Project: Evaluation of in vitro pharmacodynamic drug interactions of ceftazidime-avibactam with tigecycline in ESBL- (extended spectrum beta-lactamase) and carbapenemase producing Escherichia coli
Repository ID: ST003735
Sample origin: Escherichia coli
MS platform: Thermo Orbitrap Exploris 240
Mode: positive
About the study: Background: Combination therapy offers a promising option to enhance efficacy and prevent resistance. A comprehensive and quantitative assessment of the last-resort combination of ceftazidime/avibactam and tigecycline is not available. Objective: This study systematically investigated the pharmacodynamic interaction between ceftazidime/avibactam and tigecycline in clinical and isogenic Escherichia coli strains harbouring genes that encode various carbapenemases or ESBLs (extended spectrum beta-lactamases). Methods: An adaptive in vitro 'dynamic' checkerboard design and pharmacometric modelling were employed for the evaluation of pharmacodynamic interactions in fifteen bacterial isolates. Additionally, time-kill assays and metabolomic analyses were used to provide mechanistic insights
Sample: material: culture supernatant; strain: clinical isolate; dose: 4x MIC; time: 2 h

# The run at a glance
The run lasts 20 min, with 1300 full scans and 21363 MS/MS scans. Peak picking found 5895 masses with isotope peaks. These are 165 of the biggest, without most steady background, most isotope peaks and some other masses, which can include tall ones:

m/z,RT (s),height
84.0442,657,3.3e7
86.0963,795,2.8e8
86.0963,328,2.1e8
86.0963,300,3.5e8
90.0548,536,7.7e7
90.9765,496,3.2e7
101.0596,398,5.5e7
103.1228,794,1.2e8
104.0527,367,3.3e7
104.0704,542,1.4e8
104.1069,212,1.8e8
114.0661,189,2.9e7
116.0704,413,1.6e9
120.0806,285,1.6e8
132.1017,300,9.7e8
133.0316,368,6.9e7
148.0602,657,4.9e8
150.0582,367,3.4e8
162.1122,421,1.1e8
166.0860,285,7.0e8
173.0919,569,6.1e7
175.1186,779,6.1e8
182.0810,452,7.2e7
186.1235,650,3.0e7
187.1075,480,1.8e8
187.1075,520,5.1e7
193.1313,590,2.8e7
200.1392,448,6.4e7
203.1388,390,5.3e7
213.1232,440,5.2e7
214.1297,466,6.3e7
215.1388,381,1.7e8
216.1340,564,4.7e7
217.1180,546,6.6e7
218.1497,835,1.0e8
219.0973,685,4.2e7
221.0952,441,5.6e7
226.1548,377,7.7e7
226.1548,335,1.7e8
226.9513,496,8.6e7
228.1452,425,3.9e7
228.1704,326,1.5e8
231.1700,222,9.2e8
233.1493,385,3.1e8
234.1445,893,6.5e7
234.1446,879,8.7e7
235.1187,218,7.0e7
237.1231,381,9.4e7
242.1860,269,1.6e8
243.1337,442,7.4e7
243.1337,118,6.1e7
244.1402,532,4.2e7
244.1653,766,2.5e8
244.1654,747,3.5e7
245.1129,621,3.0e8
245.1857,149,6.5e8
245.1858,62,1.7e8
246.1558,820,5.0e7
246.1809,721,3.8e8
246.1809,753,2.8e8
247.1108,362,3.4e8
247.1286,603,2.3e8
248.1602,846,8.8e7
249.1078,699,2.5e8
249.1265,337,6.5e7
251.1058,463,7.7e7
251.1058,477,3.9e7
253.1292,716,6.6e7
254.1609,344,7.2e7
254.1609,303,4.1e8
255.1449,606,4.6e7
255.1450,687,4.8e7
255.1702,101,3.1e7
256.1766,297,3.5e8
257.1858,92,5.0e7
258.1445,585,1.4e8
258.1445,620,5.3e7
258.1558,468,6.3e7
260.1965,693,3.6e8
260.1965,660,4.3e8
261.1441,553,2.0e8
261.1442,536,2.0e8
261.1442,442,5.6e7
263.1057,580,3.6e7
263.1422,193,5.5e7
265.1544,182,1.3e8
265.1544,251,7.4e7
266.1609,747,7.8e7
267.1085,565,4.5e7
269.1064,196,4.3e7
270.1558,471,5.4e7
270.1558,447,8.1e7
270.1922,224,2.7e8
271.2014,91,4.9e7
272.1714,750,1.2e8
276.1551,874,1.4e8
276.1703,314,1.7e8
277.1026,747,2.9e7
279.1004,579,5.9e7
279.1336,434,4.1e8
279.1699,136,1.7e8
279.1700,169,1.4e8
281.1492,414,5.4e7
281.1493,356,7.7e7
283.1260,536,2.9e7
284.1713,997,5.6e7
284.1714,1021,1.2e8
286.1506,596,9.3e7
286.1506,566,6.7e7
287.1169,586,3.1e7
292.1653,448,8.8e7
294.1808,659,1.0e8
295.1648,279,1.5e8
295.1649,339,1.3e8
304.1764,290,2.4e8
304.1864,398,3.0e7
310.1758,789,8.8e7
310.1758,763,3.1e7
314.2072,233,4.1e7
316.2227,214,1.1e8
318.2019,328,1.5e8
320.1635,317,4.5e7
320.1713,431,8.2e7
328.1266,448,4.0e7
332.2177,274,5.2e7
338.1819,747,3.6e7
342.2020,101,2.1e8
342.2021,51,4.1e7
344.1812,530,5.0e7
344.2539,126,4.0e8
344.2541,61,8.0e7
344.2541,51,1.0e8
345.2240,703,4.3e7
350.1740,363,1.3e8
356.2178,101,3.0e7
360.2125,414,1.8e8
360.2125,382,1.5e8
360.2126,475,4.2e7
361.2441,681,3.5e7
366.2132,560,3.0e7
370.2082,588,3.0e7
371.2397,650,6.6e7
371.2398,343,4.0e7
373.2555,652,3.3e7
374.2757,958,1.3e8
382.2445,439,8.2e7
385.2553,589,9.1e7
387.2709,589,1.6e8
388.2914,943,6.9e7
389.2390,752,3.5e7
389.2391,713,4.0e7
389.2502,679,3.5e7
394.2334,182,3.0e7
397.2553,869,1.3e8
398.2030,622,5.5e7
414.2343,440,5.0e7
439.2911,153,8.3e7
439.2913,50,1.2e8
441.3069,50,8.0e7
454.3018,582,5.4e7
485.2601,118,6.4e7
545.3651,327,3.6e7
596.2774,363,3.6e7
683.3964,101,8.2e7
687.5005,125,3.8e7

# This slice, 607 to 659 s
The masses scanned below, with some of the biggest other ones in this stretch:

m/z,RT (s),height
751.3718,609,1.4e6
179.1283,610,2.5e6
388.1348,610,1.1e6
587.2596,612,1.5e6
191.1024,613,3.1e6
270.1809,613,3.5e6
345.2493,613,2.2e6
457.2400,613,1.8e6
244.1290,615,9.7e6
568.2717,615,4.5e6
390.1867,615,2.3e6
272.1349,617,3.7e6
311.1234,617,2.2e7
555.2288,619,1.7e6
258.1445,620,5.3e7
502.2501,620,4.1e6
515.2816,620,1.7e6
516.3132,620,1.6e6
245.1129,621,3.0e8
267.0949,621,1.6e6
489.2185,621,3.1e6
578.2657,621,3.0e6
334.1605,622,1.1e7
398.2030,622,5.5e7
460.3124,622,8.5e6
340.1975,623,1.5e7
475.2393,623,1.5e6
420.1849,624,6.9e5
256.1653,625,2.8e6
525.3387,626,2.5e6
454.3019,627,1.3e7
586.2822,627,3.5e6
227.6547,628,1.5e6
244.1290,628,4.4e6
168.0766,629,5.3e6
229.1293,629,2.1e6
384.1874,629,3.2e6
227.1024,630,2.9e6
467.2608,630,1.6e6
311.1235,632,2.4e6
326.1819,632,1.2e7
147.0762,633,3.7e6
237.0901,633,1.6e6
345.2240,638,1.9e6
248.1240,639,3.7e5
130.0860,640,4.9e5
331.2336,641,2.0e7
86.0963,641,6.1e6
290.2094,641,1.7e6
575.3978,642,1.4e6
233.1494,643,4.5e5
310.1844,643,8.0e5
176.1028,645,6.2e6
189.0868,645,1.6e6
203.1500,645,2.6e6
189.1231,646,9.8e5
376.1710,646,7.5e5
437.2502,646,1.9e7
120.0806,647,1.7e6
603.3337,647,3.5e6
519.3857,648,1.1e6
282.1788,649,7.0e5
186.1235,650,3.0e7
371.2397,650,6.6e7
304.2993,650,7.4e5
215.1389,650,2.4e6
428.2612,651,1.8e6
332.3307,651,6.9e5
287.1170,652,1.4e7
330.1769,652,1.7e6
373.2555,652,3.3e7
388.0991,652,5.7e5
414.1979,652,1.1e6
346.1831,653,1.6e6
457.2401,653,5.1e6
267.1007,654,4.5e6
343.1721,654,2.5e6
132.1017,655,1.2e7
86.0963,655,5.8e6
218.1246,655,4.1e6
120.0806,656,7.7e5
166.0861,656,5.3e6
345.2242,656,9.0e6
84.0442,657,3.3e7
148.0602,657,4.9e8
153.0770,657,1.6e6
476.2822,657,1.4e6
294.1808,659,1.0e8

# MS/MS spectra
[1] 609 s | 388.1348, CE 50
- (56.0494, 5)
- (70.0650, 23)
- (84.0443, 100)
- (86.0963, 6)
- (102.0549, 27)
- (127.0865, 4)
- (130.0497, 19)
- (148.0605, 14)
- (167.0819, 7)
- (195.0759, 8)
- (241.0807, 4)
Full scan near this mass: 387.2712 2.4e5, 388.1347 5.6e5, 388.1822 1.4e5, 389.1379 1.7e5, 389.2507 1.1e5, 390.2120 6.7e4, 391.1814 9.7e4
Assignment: Tentative composition C15H22N3O9+. (p = 0.86).
Annotated peaks: 195.0759 C9H11N2O3+; 167.0819 C8H11N2O2+; 148.0605 C5H10NO4+; 130.0497 C5H8NO3+; 127.0865 C6H11N2O+; 102.0549 C4H8NO2+; 86.0963 C5H12N+; 84.0443 C4H6NO+; 70.0650 C4H8N+; 56.0494 C3H6N+

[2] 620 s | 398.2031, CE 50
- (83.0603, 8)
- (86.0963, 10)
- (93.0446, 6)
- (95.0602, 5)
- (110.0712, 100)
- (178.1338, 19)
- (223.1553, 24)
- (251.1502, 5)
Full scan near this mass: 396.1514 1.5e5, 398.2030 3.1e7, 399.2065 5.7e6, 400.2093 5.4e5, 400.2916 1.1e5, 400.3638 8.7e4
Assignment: [M+H]+ of C17H27N5O6; a weak lead is CCC(C)C(NC(=O)C(N)Cc1cnc[nH]1)C(=O)NC(CCC(=O)O)C(=O)O or something close to it. (p = 0.52).
Annotated peaks: 251.1502 C12H19N4O2+; 223.1553 C11H19N4O+; 178.1338 C10H16N3+; 110.0712 C5H8N3+; 95.0602 C5H7N2+; 93.0446 C5H5N2+; 86.0963 C5H12N+; 83.0603 C4H7N2+
Candidates for C17H27N5O6 [M+H]+, with the chance of each: CCC(C)C(NC(=O)C(N)Cc1cnc[nH]1)C(=O)NC(CCC(=O)O)C(=O)O: 0.40; CC(C)CC(NC(=O)C(N)Cc1cnc[nH]1)C(=O)NC(CCC(=O)O)C(=O)O: 0.08; other: 0.52

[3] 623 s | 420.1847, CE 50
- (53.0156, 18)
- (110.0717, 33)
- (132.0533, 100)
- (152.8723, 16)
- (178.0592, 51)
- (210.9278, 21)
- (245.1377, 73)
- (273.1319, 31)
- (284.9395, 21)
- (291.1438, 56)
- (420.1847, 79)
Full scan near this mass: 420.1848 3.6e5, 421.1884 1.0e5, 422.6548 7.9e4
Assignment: Appears at about the same time as scan 2, and together they fit one molecule, C17H27N5O6, as [M+H]+ there and [M+Na]+ here. The ion is then C17H27N5NaO6+.
Annotated peaks: 420.1847 C17H27N5NaO6+ (precursor); 291.1438 C14H22NNaO4+•; 273.1319 C12H18N4NaO2+; 178.0592 C6H9N3NaO2+; 132.0533 C5H7N3Na+; 110.0717 C5H8N3+

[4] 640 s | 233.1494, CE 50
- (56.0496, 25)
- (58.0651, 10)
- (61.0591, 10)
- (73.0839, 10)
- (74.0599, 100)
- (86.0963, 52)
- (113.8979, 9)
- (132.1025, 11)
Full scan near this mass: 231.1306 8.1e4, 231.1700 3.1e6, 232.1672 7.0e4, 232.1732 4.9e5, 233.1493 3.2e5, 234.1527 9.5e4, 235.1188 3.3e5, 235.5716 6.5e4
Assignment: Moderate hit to Threonylleucine, CC(C)CC(NC(=O)C(N)C(C)O)C(=O)O; C10H20N2O4 as [M+H]+. The formula is firmer than the structure. Alternative with the same formula: Thr-Ile (CCC(C)C(NC(=O)C(N)C(C)O)C(=O)O).
Annotated peaks: 132.1025 C6H14NO2+; 86.0963 C5H12N+; 74.0599 C3H8NO+; 58.0651 C3H8N+; 56.0496 C3H6N+

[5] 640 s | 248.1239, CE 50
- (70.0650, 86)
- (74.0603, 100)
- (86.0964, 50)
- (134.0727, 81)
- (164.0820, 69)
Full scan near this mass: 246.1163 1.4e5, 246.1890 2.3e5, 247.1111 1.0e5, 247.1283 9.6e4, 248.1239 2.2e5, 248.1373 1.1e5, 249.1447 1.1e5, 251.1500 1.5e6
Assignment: Ion formula C9H18N3O5+; adduct and structure open. This ion alone may not settle the call. (p = 0.97).
Annotated peaks: 164.0820 C8H10N3O+; 86.0964 C5H12N+; 74.0603 C3H8NO+; 70.0650 C4H8N+

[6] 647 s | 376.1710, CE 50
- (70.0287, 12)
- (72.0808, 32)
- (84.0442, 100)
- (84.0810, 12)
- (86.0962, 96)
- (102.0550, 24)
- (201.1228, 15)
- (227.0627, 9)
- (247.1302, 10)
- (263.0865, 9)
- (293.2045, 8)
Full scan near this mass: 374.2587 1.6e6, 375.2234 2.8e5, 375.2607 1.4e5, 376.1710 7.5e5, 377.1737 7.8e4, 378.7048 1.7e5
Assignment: Likely formula C15H25N3O8 ([M+H]+, ion C15H26N3O8+). (p = 0.98).
Annotated peaks: 263.0865 C9H15N2O7+; 201.1228 C9H17N2O3+; 102.0550 C4H8NO2+; 86.0962 C5H12N+; 84.0810 C5H10N+; 84.0442 C4H6NO+; 72.0808 C4H10N+; 70.0287 C3H4NO+
Candidates for C15H25N3O8 [M+H]+, with the chance of each: Leu-Asp-Glu, CC(C)CC(N)C(=O)NC(CC(=O)O)C(=O)NC(CCC(=O)O)C(=O)O: 0.14; Leu-Glu-Asp, CC(C)CC(N)C(=O)NC(CCC(=O)O)C(=O)NC(CC(=O)O)C(=O)O: 0.04; Asp-Leu-Glu, CC(C)CC(NC(=O)C(N)CC(=O)O)C(=O)NC(CCC(=O)O)C(=O)O: 0.04; other: 0.78

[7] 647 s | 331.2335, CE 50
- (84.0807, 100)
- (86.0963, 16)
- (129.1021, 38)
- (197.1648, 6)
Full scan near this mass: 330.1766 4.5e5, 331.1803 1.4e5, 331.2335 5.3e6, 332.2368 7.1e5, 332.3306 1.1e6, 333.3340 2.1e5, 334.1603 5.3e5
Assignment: [M+H]+ of C15H30N4O4; a weak lead is Lys-Ala-Leu, CC(C)CC(NC(=O)C(C)NC(=O)C(N)CCCCN)C(=O)O or something close to it. (p = 0.52).
Annotated peaks: 197.1648 C11H21N2O+; 129.1021 C6H13N2O+; 86.0963 C5H12N+; 84.0807 C5H10N+

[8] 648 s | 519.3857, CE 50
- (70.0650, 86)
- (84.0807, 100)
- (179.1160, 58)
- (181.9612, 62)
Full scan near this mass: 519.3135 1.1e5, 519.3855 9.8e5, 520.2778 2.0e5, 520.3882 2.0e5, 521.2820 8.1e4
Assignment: Likely H-Lys-Leu-OH, CC(C)CC(NC(=O)C(N)CCCCN)C(=O)O or a close isomer (C12H25N3O3, [2M+H]+). This ion alone may not settle the call. (p = 0.79).
Annotated peaks: 84.0807 C5H10N+; 70.0650 C4H8N+

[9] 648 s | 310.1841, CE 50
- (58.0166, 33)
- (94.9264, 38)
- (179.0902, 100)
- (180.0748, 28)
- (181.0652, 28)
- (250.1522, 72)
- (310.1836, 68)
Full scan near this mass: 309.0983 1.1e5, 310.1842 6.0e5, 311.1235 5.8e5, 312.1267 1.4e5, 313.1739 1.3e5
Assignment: Likely formula C12H25N5O3 ([M+Na]+, ion C12H25N5NaO3+). This scan alone may not settle the call. (p = 0.91).
Annotated peaks: 310.1836 C12H25N5NaO3+ (precursor); 250.1522 C11H21N3NaO2+ (CH4N2O lost); 180.0748 C6H11N3NaO2+; 179.0902 C6H12N4NaO+

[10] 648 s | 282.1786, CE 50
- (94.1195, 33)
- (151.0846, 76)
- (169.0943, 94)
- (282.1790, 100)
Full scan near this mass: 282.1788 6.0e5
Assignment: [M+Na]+ of C12H25N3O3; a weak lead is H-Lys-Leu-OH, CC(C)CC(NC(=O)C(N)CCCCN)C(=O)O or something close to it. This ion alone may not settle the call. (p = 0.54).
Annotated peaks: 282.1790 C12H25N3NaO3+ (precursor); 169.0943 C6H14N2NaO2+; 151.0846 C6H12N2NaO+

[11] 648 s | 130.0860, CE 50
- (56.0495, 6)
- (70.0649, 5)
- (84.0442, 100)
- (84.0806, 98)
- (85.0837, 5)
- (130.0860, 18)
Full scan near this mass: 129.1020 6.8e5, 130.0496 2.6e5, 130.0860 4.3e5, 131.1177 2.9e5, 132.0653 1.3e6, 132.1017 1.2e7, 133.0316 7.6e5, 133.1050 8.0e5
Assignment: Tentatively Pipecolic acid, O=C(O)C1CCCCN1 (C6H11NO2, [M+H]+). (p = 0.70).
Annotated peaks: 130.0860 C6H12NO2+ (precursor); 84.0806 C5H10N+ (CH2O2 lost); 84.0442 C4H6NO+ (C2H6O lost); 70.0649 C4H8N+ (C2H4O2 lost); 56.0495 C3H6N+ (C3H6O2 lost)
Candidates for C6H11NO2 [M+H]+, with the chance of each: Pipecolic acid, O=C(O)C1CCCCN1: 0.70; other: 0.30

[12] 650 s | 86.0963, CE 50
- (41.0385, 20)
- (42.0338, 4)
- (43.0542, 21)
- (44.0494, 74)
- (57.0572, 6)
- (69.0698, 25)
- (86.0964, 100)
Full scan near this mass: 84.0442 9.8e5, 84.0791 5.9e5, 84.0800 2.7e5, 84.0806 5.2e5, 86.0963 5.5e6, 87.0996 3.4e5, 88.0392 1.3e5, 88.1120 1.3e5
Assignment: Ion formula C5H12N+; adduct and structure open. May be an in-source fragment. (p = 1.00).
Annotated peaks: 86.0964 C5H12N+ (precursor); 69.0698 C5H9+ (NH3 lost); 44.0494 C2H6N+ (C3H6 lost); 43.0542 C3H7+ (C2H5N lost); 42.0338 C2H4N+ (C3H8 lost); 41.0385 C3H5+ (C2H7N lost)

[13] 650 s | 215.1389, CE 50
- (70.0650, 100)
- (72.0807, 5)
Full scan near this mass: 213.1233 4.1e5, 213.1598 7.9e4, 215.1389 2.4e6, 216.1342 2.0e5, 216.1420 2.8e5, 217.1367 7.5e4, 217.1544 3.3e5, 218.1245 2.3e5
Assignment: Ion formula C10H19N2O3+; adduct and structure open. May be an in-source fragment. (p = 1.00).
Annotated peaks: 72.0807 C4H10N+; 70.0650 C4H8N+

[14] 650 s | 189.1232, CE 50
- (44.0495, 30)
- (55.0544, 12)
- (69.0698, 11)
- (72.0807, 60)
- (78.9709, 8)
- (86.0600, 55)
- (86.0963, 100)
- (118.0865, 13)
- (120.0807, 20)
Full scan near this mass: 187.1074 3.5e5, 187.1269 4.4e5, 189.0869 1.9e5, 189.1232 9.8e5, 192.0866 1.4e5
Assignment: Ion formula C8H17N2O3+; adduct and structure open. (p = 1.00). Class: Carboxylic acids and derivatives. May be an in-source fragment.
Annotated peaks: 118.0865 C5H12NO2+ (C3H5NO lost); 86.0963 C5H12N+; 86.0600 C4H8NO+; 72.0807 C4H10N+; 69.0698 C5H9+; 55.0544 C4H7+; 44.0495 C2H6N+

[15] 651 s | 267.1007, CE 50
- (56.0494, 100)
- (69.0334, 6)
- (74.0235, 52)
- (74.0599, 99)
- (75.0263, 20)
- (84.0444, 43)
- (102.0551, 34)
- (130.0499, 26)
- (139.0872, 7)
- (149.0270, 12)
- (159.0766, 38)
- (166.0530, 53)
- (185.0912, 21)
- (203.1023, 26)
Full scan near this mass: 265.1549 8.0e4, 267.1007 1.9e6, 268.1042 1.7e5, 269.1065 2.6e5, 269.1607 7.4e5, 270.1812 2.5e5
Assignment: Likely formula C9H18N2O5S ([M+H]+, ion C9H19N2O5S+). (p = 1.00).
Annotated peaks: 203.1023 C8H15N2O4+ (CH4OS lost); 185.0912 C8H13N2O3+; 166.0530 C5H12NO3S+; 159.0766 C6H11N2O3+; 149.0270 C5H9O3S+; 139.0872 C7H11N2O+; 130.0499 C5H8NO3+; 102.0551 C4H8NO2+; 84.0444 C4H6NO+; 74.0599 C3H8NO+; 74.0235 C2H4NO2+; 69.0334 C4H5O+; 56.0494 C3H6N+
Candidates for C9H18N2O5S [M+H]+, with the chance of each: CC(O)C(N)C(=O)NC(CCS(C)=O)C(=O)O: 0.31; other: 0.69

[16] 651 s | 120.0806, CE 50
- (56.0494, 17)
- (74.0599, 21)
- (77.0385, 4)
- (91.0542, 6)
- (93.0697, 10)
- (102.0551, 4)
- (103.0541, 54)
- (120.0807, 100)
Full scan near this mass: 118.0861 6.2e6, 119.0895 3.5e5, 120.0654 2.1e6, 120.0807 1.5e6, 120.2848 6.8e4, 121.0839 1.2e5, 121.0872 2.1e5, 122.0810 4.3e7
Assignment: Ion formula C8H10N+; adduct and structure open. May be an in-source fragment. (p = 1.00).
Annotated peaks: 120.0807 C8H10N+ (precursor); 103.0541 C8H7+ (NH3 lost); 93.0697 C7H9+ (HCN lost); 91.0542 C7H7+ (CH3N lost); 77.0385 C6H5+ (C2H5N lost); 56.0494 C3H6N+ (C5H4 lost)

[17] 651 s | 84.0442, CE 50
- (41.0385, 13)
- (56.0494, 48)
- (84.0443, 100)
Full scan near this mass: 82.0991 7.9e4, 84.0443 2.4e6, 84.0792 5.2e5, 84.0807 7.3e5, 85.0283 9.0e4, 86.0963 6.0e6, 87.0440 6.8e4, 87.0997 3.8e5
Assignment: Ion formula C4H6NO+; adduct and structure open. May be an in-source fragment. (p = 1.00).
Annotated peaks: 84.0443 C4H6NO+ (precursor); 56.0494 C3H6N+ (CO lost); 41.0385 C3H5+ (HNCO lost)

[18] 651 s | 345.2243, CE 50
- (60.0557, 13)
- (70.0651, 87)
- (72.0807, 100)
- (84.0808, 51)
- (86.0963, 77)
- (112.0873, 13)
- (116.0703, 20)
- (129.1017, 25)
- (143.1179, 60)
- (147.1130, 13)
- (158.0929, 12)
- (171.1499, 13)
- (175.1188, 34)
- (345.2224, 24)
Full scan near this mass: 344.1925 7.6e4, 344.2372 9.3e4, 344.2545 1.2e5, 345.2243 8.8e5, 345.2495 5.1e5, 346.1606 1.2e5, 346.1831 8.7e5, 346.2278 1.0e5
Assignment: Likely formula C14H28N6O4 ([M+H]+, ion C14H29N6O4+). (p = 0.95).
Annotated peaks: 345.2224 C14H29N6O4+ (precursor); 175.1188 C6H15N4O2+; 171.1499 C9H19N2O+; 158.0929 C6H12N3O2+; 147.1130 C6H15N2O2+; 143.1179 C7H15N2O+; 129.1017 C6H13N2O+; 116.0703 C5H10NO2+; 112.0873 C5H10N3+; 86.0963 C5H12N+; 84.0808 C5H10N+; 72.0807 C4H10N+; 70.0651 C4H8N+

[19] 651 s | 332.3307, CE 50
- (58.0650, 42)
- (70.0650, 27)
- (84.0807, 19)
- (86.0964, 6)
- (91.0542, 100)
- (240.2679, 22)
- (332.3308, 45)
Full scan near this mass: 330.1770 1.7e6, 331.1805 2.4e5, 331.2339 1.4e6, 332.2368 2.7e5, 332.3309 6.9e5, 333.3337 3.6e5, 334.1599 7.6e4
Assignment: Ion formula C23H42N+; adduct and structure open. (p = 1.00).
Annotated peaks: 332.3308 C23H42N+ (precursor); 240.2679 C16H34N+ (C7H8 lost); 91.0542 C7H7+; 86.0964 C5H12N+; 84.0807 C5H10N+; 70.0650 C4H8N+; 58.0650 C3H8N+

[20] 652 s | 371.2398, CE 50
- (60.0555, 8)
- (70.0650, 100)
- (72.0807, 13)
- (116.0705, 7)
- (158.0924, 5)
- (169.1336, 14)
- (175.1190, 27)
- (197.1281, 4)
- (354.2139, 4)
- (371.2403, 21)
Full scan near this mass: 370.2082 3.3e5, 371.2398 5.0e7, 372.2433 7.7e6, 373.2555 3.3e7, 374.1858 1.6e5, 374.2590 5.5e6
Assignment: Ion formula C16H31N6O4+; adduct and structure open. (p = 1.00).
Annotated peaks: 371.2403 C16H31N6O4+ (precursor); 354.2139 C16H28N5O4+ (NH3 lost); 197.1281 C10H17N2O2+; 175.1190 C6H15N4O2+; 169.1336 C9H17N2O+; 158.0924 C6H12N3O2+; 116.0705 C5H10NO2+; 72.0807 C4H10N+; 70.0650 C4H8N+

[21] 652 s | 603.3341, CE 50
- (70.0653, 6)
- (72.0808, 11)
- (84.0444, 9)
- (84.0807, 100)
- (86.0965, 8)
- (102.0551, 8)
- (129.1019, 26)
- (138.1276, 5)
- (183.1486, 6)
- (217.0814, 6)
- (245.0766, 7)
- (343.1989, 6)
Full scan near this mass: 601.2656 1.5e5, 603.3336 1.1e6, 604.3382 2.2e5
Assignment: Likely formula C26H46N6O10 ([M+H]+, ion C26H47N6O10+). (p = 0.99).
Annotated peaks: 245.0766 C9H13N2O6+; 217.0814 C8H13N2O5+; 183.1486 C10H19N2O+; 138.1276 C9H16N+; 129.1019 C6H13N2O+; 102.0551 C4H8NO2+; 86.0965 C5H12N+; 84.0807 C5H10N+; 84.0444 C4H6NO+; 72.0808 C4H10N+; 70.0653 C4H8N+

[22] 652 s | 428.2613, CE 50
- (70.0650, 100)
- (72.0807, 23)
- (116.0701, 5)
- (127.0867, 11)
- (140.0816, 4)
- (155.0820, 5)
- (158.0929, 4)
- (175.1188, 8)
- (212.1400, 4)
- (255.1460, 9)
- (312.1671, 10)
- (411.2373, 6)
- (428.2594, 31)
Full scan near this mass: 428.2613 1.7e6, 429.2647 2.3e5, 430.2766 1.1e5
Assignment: Likely formula C18H33N7O5 ([M+H]+, ion C18H34N7O5+). (p = 0.99). Class: Polypeptides.
Annotated peaks: 428.2594 C18H34N7O5+ (precursor); 312.1671 C13H22N5O4+; 212.1400 C10H18N3O2+; 175.1188 C6H15N4O2+; 158.0929 C6H12N3O2+; 155.0820 C7H11N2O2+; 140.0816 C6H10N3O+; 127.0867 C6H11N2O+; 116.0701 C5H10NO2+; 72.0807 C4H10N+; 70.0650 C4H8N+
Candidates for C18H33N7O5 [M+H]+, with the chance of each: CC(C)C(N)C(=O)NCC(=O)N1CCCC1C(=O)NC(CCCNC(=N)N)C(=O)O (in silico): 0.11; other: 0.89

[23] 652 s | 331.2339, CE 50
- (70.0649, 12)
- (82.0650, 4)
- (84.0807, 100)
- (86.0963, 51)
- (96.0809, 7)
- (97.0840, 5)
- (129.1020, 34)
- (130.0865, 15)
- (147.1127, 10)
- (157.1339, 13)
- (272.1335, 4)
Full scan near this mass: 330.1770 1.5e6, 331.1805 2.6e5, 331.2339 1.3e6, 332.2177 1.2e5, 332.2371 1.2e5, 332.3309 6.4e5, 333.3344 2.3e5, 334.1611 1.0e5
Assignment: Likely formula C15H30N4O4 ([M+H]+, ion C15H31N4O4+). (p = 0.99).
Annotated peaks: 157.1339 C8H17N2O+; 147.1127 C6H15N2O2+; 130.0865 C6H12NO2+; 129.1020 C6H13N2O+; 96.0809 C6H10N+; 86.0963 C5H12N+; 84.0807 C5H10N+; 82.0650 C5H8N+; 70.0649 C4H8N+

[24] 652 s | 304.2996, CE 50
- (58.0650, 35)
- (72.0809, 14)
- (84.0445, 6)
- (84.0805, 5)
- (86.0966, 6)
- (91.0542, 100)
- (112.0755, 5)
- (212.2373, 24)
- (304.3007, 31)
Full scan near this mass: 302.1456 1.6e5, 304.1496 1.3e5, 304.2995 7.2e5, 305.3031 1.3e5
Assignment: Ion formula C21H38N+; adduct and structure open. (p = 1.00).
Annotated peaks: 304.3007 C21H38N+ (precursor); 212.2373 C14H30N+ (C7H8 lost); 91.0542 C7H7+; 86.0966 C5H12N+; 84.0805 C5H10N+; 72.0809 C4H10N+; 58.0650 C3H8N+

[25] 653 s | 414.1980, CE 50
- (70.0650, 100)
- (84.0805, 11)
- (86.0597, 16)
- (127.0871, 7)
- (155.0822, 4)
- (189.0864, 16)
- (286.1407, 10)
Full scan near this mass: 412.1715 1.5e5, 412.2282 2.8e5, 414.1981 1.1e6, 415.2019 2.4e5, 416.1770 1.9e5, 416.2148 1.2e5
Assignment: Likely formula C17H27N5O7 ([M+H]+, ion C17H28N5O7+). (p = 0.94).
Annotated peaks: 189.0864 C7H13N2O4+; 155.0822 C7H11N2O2+; 127.0871 C6H11N2O+; 86.0597 C4H8NO+; 84.0805 C5H10N+; 70.0650 C4H8N+

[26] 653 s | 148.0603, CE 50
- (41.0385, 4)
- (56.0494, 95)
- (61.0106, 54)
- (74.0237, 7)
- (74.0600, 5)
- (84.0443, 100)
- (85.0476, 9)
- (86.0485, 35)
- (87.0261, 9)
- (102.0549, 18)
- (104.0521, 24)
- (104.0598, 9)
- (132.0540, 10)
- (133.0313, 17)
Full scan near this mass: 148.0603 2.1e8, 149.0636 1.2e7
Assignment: Ion formula C5H10NO4+; adduct and structure open. May be an in-source fragment. (p = 1.00).
Annotated peaks: 102.0549 C4H8NO2+ (CH2O2 lost); 84.0443 C4H6NO+ (CH2O2 + H2O lost); 74.0600 C3H8NO+ (C2H2O3 lost); 74.0237 C2H4NO2+ (C3H6O2 lost); 56.0494 C3H6N+ (C2H4O4 lost); 41.0385 C3H5+

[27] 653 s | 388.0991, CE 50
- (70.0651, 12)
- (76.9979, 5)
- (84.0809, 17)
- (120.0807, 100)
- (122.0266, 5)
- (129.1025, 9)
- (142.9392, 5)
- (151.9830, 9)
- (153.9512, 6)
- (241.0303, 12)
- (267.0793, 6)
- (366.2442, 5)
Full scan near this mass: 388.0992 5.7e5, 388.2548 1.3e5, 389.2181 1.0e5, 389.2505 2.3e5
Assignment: Likely formula C15H21N3O5S2 ([M+H]+, ion C15H22N3O5S2+). (p = 0.97).
Annotated peaks: 267.0793 C12H15N2O3S+; 151.9830 C3H6NO2S2+; 129.1025 C6H13N2O+; 122.0266 C3H8NO2S+; 120.0807 C8H10N+; 84.0809 C5H10N+; 70.0651 C4H8N+
Candidates for C15H21N3O5S2 [M+H]+, with the chance of each: NC(CSSCC(NC(=O)C(N)Cc1ccccc1)C(=O)O)C(=O)O (in silico): 0.20; other: 0.80

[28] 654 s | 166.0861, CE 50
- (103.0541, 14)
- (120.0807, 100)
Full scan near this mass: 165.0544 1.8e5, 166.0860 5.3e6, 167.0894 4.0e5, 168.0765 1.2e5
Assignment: Level 2: Phenylalanine | C9H11NO2 | [M+H]+ | NC(Cc1ccccc1)C(=O)O Regioisomers cannot be ruled out by MS2.
Annotated peaks: 120.0807 C8H10N+ (CH2O2 lost); 103.0541 C8H7+ (CH5NO2 lost)

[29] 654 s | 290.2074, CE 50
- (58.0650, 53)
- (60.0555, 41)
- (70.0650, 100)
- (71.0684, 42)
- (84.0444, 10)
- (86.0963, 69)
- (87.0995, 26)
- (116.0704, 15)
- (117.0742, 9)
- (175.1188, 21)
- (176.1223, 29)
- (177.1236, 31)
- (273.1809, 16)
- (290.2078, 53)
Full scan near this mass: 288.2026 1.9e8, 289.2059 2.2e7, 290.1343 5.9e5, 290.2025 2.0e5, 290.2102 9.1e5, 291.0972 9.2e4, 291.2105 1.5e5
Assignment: C13H28N3O4+ fits the precursor's mass; [M+H]+ of C13H27N3O4. Structure not assigned.
Annotated peaks: 290.2078 C13H28N3O4+ (precursor); 273.1809 C13H25N2O4+ (NH3 lost); 177.1236 C7H17N2O3+; 116.0704 C5H10NO2+; 86.0963 C5H12N+; 84.0444 C4H6NO+; 70.0650 C4H8N+; 58.0650 C3H8N+

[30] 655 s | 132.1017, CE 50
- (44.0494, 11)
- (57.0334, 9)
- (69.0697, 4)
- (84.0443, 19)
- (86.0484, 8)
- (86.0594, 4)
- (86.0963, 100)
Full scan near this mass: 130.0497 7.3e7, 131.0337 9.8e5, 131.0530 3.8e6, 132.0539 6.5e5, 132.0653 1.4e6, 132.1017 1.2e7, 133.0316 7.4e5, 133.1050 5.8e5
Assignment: Tentative: Leucine (C6H13NO2, [M+H]+), CC(C)CC(N)C(=O)O, or a close isomer. Could also be Norleucine (CCCCC(N)C(=O)O).
Annotated peaks: 86.0963 C5H12N+ (CH2O2 lost); 69.0697 C5H9+ (CH5NO2 lost); 44.0494 C2H6N+ (C4H8O2 lost)

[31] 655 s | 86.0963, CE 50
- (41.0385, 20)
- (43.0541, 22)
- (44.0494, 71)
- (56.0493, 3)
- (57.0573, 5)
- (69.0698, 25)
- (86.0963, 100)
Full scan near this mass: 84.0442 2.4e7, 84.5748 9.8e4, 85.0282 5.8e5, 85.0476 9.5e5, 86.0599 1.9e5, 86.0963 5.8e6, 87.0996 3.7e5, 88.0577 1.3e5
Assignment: Ion formula C5H12N+; adduct and structure open. May be an in-source fragment. (p = 1.00).
Annotated peaks: 86.0963 C5H12N+ (precursor); 69.0698 C5H9+ (NH3 lost); 56.0493 C3H6N+ (C2H6 lost); 44.0494 C2H6N+ (C3H6 lost); 43.0541 C3H7+ (C2H5N lost); 41.0385 C3H5+ (C2H7N lost)

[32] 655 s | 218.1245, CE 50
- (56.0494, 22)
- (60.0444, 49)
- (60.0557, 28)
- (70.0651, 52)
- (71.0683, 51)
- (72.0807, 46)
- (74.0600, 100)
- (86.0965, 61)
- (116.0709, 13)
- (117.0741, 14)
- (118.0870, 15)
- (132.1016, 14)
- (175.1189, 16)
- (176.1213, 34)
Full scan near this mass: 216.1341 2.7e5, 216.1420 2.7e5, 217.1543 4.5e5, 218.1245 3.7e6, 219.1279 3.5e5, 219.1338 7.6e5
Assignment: Likely formula C7H15N5O3 ([M+H]+, ion C7H16N5O3+). (p = 0.95). Class: Carboxylic acids and derivatives.
Annotated peaks: 175.1189 C6H15N4O2+ (HNCO lost); 118.0870 C5H12NO2+; 116.0709 C5H10NO2+; 86.0965 C5H12N+; 74.0600 C3H8NO+; 72.0807 C4H10N+; 70.0651 C4H8N+; 60.0444 C2H6NO+; 56.0494 C3H6N+

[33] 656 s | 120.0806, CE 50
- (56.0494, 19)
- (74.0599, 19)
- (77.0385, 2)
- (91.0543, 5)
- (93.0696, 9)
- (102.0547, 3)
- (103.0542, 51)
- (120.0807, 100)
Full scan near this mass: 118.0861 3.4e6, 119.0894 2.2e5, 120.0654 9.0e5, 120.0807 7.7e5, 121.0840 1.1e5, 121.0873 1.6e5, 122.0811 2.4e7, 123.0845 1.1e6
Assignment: Ion formula C8H10N+; adduct and structure open. May be an in-source fragment. (p = 1.00).
Annotated peaks: 120.0807 C8H10N+ (precursor); 103.0542 C8H7+ (NH3 lost); 93.0696 C7H9+ (HCN lost); 91.0543 C7H7+ (CH3N lost); 77.0385 C6H5+ (C2H5N lost); 56.0494 C3H6N+ (C5H4 lost)

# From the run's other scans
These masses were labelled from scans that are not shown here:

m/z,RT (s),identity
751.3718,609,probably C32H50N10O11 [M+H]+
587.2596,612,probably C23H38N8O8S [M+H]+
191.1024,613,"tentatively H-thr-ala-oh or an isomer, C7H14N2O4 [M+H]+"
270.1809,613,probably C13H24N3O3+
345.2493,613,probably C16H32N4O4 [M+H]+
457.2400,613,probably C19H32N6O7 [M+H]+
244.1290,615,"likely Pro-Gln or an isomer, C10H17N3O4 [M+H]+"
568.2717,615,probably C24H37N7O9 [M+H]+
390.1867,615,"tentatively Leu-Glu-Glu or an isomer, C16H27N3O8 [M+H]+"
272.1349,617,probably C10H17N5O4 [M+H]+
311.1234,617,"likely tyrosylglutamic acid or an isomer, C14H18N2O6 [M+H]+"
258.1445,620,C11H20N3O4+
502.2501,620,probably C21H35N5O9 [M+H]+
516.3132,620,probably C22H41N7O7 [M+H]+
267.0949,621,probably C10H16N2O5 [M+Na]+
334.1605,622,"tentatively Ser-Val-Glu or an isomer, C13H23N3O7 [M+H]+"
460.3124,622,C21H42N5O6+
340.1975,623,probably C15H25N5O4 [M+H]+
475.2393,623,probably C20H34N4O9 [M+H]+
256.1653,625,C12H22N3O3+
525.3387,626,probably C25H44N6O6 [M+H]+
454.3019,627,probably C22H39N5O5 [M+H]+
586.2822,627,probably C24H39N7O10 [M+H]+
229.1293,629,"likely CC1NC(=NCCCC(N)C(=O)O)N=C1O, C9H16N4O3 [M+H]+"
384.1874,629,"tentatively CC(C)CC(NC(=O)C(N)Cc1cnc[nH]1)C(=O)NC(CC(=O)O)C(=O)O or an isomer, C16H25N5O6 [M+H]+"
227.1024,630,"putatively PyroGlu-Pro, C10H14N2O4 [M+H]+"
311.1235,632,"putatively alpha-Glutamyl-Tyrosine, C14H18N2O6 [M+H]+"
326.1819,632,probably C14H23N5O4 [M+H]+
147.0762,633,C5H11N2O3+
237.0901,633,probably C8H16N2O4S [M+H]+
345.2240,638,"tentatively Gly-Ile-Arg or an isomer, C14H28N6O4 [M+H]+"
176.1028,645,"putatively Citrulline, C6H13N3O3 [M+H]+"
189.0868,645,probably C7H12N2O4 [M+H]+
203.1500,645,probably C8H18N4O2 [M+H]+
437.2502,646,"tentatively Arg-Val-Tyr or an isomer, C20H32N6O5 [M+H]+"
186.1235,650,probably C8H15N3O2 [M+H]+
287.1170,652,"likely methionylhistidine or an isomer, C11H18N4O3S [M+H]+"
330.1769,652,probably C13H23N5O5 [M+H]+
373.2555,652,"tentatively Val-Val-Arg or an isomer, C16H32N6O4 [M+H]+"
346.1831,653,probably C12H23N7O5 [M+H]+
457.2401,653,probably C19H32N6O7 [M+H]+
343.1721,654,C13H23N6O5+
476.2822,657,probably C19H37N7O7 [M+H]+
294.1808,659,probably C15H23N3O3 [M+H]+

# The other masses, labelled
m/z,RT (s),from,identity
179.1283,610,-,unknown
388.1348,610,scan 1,tentatively C15H22N3O9+
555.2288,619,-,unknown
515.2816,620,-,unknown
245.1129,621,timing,probably [M+H]+ of the molecule that gives 267.0949 (C10H16N2O5)
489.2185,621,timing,probably [2M+H]+ of the molecule that gives 267.0949 (C10H16N2O5)
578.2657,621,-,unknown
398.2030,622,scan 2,"tentatively CCC(C)C(NC(=O)C(N)Cc1cnc[nH]1)C(=O)NC(CCC(=O)O)C(=O)O or an isomer, C17H27N5O6 [M+H]+"
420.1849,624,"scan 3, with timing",probably [M+Na]+ of the molecule that gives 398.2030 (C17H27N5O6)
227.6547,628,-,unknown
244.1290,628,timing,probably [M+NH4]+ of the molecule that gives 227.1024 (putatively PyroGlu-Pro)
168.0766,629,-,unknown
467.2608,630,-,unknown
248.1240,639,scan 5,probably C9H18N3O5+
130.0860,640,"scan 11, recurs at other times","tentatively Pipecolic acid, C6H11NO2 [M+H]+ (perhaps background, or a peak's tail)"
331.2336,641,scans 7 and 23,"tentatively Lys-Ala-Leu or an isomer, C15H30N4O4 [M+H]+"
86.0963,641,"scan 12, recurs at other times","C5H12N+ (perhaps background, or a peak's tail)"
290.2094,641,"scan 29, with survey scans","probably an isotope peak of 288.2026, and not the ion that its scan alone suggests"
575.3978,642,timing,probably [2M+H]+ of the molecule that gives 310.1844 (C12H25N5O3)
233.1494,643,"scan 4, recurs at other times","tentatively Threonylleucine or an isomer, C10H20N2O4 [M+H]+ (perhaps background, or a peak's tail)"
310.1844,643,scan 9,probably C12H25N5O3 [M+Na]+
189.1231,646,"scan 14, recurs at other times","C8H17N2O3+ (perhaps background, or a peak's tail)"
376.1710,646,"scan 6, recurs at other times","probably C15H25N3O8 [M+H]+ (perhaps background, or a peak's tail)"
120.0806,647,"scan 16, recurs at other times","C8H10N+ (perhaps background, or a peak's tail)"
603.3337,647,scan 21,probably C26H46N6O10 [M+H]+
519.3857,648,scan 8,"likely H-Lys-Leu-OH or an isomer, C12H25N3O3 [2M+H]+"
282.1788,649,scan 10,"tentatively H-Lys-Leu-OH or an isomer, C12H25N3O3 [M+Na]+"
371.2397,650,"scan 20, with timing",probably [2M+H]+ of the molecule that gives 186.1235 (C8H15N3O2)
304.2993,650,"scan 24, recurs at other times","C21H38N+ (perhaps background, or a peak's tail)"
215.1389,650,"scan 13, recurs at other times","C10H19N2O3+ (perhaps background, or a peak's tail)"
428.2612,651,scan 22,probably C18H33N7O5 [M+H]+
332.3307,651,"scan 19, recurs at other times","C23H42N+ (perhaps background, or a peak's tail)"
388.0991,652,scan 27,probably C15H21N3O5S2 [M+H]+
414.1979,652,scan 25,probably C17H27N5O7 [M+H]+
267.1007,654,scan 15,probably C9H18N2O5S [M+H]+
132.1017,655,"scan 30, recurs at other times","tentatively Leucine or an isomer, C6H13NO2 [M+H]+ (perhaps background, or a peak's tail)"
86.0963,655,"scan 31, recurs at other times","C5H12N+ (perhaps background, or a peak's tail)"
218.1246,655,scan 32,probably C7H15N5O3 [M+H]+
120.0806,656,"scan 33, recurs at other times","C8H10N+ (perhaps background, or a peak's tail)"
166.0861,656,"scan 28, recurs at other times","putatively Phenylalanine, C9H11NO2 [M+H]+ (perhaps background, or a peak's tail)"
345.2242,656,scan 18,probably C14H28N6O4 [M+H]+
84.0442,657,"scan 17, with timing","C4H6NO+, probably an in-source fragment of the molecule that gives 148.0602 (C5H10NO4+)"
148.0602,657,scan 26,C5H10NO4+
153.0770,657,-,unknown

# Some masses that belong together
- At 621 s, 3 masses probably come from one molecule, C10H16N2O5: 267.0949 [M+Na]+, 245.1129 [M+H]+ and 489.2185 [2M+H]+.
- At 622 s, 2 masses probably come from one molecule, tentatively CCC(C)C(NC(=O)C(N)Cc1cnc[nH]1)C(=O)NC(CCC(=O)O)C(=O)O or an isomer (C17H27N5O6): 398.2030 [M+H]+ and 420.1849 [M+Na]+.
- At 630 s, 2 masses probably come from one molecule, putatively PyroGlu-Pro (C10H14N2O4): 227.1024 [M+H]+ and 244.1290 [M+NH4]+.
- At 643 s, 2 masses probably come from one molecule, C12H25N5O3: 310.1844 [M+Na]+ and 575.3978 [2M+H]+.
- At 650 s, 2 masses probably come from one molecule, C8H15N3O2: 186.1235 [M+H]+ and 371.2397 [2M+H]+.